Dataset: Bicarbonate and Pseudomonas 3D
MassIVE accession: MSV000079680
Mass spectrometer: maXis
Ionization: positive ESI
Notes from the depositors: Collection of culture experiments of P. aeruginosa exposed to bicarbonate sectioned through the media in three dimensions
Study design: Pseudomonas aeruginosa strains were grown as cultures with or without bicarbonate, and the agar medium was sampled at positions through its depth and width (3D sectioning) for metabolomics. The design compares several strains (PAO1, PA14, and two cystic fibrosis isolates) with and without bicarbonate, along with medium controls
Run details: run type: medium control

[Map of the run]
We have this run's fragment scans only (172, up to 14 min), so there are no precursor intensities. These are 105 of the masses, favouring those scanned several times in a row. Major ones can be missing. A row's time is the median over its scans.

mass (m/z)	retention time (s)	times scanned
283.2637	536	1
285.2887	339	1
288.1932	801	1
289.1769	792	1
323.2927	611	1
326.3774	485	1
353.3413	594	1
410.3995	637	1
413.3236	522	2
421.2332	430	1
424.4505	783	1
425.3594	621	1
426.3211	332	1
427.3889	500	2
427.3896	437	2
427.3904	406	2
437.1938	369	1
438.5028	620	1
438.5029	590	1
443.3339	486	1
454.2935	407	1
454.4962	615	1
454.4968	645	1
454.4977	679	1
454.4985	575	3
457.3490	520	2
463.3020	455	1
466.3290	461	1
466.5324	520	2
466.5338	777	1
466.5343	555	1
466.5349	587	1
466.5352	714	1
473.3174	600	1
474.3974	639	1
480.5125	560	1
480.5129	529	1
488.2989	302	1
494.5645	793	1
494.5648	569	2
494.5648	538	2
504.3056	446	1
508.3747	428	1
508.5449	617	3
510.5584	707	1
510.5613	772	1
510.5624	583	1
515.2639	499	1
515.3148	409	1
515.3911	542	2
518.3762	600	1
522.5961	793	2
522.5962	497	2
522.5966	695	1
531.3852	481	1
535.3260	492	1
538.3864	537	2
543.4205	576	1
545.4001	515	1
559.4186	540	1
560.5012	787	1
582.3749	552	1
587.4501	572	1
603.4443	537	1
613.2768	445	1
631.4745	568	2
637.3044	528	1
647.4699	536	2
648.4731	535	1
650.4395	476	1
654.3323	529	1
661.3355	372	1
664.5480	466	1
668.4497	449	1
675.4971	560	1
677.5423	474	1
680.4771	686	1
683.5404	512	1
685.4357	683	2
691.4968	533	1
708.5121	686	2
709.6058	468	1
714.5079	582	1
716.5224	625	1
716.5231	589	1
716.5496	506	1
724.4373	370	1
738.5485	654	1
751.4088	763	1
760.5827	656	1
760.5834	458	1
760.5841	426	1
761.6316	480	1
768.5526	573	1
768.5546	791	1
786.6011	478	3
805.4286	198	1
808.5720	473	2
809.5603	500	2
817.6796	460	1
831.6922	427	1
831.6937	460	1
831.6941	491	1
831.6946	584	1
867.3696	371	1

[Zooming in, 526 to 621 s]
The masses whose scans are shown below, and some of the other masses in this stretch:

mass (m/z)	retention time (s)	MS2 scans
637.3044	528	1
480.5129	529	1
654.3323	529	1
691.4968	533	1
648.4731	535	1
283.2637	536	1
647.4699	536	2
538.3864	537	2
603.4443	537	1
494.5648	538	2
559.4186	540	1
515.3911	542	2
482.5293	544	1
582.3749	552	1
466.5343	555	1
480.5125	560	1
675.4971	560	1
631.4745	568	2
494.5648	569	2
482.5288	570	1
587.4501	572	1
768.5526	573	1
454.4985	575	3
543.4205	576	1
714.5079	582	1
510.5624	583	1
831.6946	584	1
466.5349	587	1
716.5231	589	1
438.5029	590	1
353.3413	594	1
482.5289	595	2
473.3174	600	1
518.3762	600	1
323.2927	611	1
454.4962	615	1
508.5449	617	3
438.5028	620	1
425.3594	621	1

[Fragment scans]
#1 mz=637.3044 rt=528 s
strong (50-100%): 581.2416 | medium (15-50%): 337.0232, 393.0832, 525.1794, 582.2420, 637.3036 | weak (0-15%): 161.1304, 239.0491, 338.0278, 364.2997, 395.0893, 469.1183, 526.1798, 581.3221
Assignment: Ion formula probably C33H51O8P2+.
Peak assignments: 393.0832 C15H23O8P2+; 469.1183 C21H27O8P2+; 525.1794 C25H35O8P2+; 581.2416 C29H43O8P2+ loss of C4H8; 637.3036 precursor
Ranked candidates for C33H50O8P2 [M+H]+: CC(C)(C)c1ccc(OP2(=O)OCC3(CO2)COP(=O)(Oc2ccc(C(C)(C)C)cc2C(C)(C)C)OC3)c(C(C)(C)C)c1, p=47%; other, p=53%

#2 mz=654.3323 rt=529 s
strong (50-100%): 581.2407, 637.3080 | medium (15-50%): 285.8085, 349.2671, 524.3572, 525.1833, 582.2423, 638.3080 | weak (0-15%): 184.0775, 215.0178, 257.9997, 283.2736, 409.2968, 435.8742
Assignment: Ion formula probably C33H54NO8P2+. This spectrum alone may not be enough to confirm it.
Peak assignments: 525.1833 C25H35O8P2+; 581.2407 C29H43O8P2+ loss of C4H11N; 637.3080 C33H51O8P2+ loss of NH3; 638.3080 C33H52O8P2+•
Ranked candidates for C33H50O8P2 [M+NH4]+: CC(C)(C)c1ccc(OP2(=O)OCC3(CO2)COP(=O)(Oc2ccc(C(C)(C)C)cc2C(C)(C)C)OC3)c(C(C)(C)C)c1, p=30%; other, p=70%

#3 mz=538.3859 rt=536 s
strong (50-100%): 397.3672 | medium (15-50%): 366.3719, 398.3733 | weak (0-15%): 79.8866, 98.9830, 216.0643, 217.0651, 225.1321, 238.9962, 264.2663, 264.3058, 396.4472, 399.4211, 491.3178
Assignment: Ion formula probably C27H57NO7P+.
Peak assignments: 98.9830 H4O4P+; 264.2663 C18H34N+; 366.3719 C24H48NO+; 397.3672 C25H49O3+; 399.4211 C26H55O2+

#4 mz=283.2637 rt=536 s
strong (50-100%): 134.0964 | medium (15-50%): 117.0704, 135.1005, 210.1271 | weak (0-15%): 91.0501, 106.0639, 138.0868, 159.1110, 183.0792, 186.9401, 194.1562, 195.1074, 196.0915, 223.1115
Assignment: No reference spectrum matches. Formula: undetermined.

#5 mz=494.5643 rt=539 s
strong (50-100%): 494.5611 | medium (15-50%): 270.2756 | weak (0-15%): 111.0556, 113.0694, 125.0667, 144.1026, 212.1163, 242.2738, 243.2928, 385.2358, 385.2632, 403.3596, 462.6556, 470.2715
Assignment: Ion formula probably C34H72N+. This scan alone may not settle the call.

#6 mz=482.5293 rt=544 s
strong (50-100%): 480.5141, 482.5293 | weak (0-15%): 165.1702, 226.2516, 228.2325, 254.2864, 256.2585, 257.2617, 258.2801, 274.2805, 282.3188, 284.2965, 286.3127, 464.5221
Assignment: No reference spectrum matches. Candidate ion formulas, none certain: C32H68NO+, score 0.78. The first would be C32H67NO as [M+H]+. If C32H68NO+: peaks explained: 284.2965 C18H38NO+, 258.2801 C16H36NO+, 228.2325 C14H30NO+, 226.2516 C15H32N+.

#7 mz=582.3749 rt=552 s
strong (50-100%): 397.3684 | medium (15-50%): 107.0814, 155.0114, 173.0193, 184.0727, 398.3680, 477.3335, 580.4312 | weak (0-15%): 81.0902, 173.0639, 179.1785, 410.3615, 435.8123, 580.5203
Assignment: A weak lead: LPS 22:0, C28H56NO9P, [M+H]+.
Peak assignments: 173.0193 C3H10O6P+; 179.1785 C13H23+; 184.0727 C5H15NO4P+; 397.3684 C25H49O3+; 410.3615 C25H48NO3+; 477.3335 C25H50O6P+

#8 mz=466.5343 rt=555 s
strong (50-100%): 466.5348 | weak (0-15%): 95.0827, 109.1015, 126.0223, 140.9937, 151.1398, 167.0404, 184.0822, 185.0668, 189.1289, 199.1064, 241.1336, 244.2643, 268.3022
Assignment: Ion formula probably C32H68N+.

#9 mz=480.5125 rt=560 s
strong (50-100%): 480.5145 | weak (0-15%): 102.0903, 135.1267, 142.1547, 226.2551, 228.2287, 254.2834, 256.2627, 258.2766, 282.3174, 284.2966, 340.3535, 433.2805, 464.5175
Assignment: Ion formula probably C32H66NO+. This scan alone may not settle the call.

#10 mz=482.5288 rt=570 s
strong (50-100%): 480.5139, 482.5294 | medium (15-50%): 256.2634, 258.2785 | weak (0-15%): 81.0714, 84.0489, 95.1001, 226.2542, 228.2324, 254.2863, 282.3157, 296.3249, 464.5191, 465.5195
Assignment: Ion formula probably C32H68NO+. This scan alone may not settle the call.

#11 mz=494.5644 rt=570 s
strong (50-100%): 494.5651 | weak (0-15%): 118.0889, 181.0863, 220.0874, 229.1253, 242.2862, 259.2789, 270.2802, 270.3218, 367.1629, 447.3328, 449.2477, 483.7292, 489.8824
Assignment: Ion formula probably C34H72N+. This scan alone may not settle the call.

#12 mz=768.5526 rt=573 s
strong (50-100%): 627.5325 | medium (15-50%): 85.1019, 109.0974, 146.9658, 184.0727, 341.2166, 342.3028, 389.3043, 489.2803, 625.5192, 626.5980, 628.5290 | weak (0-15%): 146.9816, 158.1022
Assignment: Ion formula probably C43H79NO8P+.
Peak assignments: 85.1019 C6H13+; 184.0727 C5H15NO4P+; 389.3043 C25H41O3+; 489.2803 C24H44NO7P+•; 627.5325 C41H71O4+; 628.5290 C40H70NO4+

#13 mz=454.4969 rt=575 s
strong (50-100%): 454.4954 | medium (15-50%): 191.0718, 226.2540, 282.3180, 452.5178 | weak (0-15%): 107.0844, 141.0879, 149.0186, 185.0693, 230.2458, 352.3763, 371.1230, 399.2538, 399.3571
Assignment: Ion formula probably C30H64NO+. This scan alone may not settle the call.

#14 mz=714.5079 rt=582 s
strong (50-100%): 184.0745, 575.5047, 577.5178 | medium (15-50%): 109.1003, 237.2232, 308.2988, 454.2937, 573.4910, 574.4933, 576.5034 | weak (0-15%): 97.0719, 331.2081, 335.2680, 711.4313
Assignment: Ion formula probably C39H73NO8P+.
Peak assignments: 109.1003 C8H13+; 335.2680 C18H40O3P+; 454.2937 C21H45NO7P+; 573.4910 C37H65O4+; 575.5047 C37H67O4+; 577.5178 C37H69O4+

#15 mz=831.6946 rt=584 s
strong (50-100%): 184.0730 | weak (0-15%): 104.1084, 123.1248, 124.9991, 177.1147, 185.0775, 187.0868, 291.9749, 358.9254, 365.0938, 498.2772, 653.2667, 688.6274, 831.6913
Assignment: Ion formula probably C47H96N2O7P+.
Peak assignments: 184.0730 C5H15NO4P+; 831.6913 precursor

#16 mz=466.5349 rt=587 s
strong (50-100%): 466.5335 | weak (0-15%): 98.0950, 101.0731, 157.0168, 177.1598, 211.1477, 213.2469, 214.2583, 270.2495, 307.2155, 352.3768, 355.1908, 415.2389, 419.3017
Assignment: Ion formula probably C32H68N+.

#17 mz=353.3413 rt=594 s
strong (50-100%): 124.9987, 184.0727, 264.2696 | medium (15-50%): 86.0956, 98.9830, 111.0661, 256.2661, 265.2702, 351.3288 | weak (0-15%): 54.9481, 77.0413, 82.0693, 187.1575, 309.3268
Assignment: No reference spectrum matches. Formula: undetermined. By mass alone: 86.0956 C5H12N+.

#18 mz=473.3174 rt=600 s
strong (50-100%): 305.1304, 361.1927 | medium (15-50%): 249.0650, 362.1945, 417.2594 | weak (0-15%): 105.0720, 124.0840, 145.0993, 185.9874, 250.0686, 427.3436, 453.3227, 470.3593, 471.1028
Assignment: The ion is C29H46O3P+. This scan alone may not settle the call.

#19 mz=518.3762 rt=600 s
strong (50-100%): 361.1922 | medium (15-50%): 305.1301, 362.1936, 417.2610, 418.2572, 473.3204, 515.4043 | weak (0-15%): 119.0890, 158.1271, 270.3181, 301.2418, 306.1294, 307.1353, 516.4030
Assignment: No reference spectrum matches. Formula: undetermined. Neutral losses: C2H7N to 473.3204.

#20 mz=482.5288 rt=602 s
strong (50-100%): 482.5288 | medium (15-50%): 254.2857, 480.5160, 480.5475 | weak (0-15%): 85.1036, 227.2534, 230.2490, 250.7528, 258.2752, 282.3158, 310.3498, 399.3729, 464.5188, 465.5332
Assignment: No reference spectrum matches. Formula: undetermined. Neutral losses: H2O to 464.5188.

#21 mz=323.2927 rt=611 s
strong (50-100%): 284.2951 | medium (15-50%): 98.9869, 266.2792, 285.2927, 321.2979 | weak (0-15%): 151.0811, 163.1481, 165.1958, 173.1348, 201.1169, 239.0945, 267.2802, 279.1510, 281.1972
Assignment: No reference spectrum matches. Formula: undetermined. By mass alone: 163.1481 C12H19+.

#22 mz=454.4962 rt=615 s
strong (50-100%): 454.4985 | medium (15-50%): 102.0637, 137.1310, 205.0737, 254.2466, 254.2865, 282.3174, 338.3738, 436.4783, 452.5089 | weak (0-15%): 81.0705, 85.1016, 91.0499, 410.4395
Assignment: Ion formula probably C30H64NO+. This scan alone may not settle the call. Some main peaks are unassigned, so the spectrum may be mixed.

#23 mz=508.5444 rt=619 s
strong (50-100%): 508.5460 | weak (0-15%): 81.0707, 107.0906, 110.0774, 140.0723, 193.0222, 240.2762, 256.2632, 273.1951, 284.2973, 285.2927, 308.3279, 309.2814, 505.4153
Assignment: Ion formula probably C34H70NO+.

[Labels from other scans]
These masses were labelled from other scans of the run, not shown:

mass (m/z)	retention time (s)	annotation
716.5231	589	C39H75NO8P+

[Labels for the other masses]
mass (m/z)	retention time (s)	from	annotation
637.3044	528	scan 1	tentatively C33H51O8P2+
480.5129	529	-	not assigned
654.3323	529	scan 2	tentatively C33H54NO8P2+
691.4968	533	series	probably an ethoxylated polymer, one of a series with steps of C2H4O
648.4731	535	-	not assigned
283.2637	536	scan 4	not assigned
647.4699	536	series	probably an ethoxylated polymer, one of a series with steps of C2H4O
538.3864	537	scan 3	tentatively C27H57NO7P+
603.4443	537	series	probably an ethoxylated polymer, one of a series with steps of C2H4O
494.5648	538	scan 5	tentatively C34H72N+
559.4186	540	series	probably an ethoxylated polymer, one of a series with steps of C2H4O
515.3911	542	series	probably an ethoxylated polymer, one of a series with steps of C2H4O
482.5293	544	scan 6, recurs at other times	not assigned (perhaps background, or a peak's tail)
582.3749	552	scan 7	tentatively LPS 22:0, C28H56NO9P [M+H]+
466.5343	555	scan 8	tentatively C32H68N+
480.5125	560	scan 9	tentatively C32H66NO+
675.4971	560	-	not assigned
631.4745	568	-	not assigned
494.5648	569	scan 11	tentatively C34H72N+
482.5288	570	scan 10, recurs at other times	tentatively C32H68NO+ (perhaps background, or a peak's tail)
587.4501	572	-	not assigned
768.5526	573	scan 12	tentatively C43H79NO8P+
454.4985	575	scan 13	tentatively C30H64NO+
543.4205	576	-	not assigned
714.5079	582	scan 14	tentatively C39H73NO8P+
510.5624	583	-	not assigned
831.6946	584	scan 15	tentatively C47H96N2O7P+
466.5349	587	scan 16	tentatively C32H68N+
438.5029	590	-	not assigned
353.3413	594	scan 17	not assigned
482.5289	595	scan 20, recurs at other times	not assigned (perhaps background, or a peak's tail)
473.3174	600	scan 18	probably C29H46O3P+
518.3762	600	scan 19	not assigned
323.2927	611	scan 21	not assigned
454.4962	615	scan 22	tentatively C30H64NO+ (the spectrum may be mixed)
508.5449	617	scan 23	tentatively C34H70NO+
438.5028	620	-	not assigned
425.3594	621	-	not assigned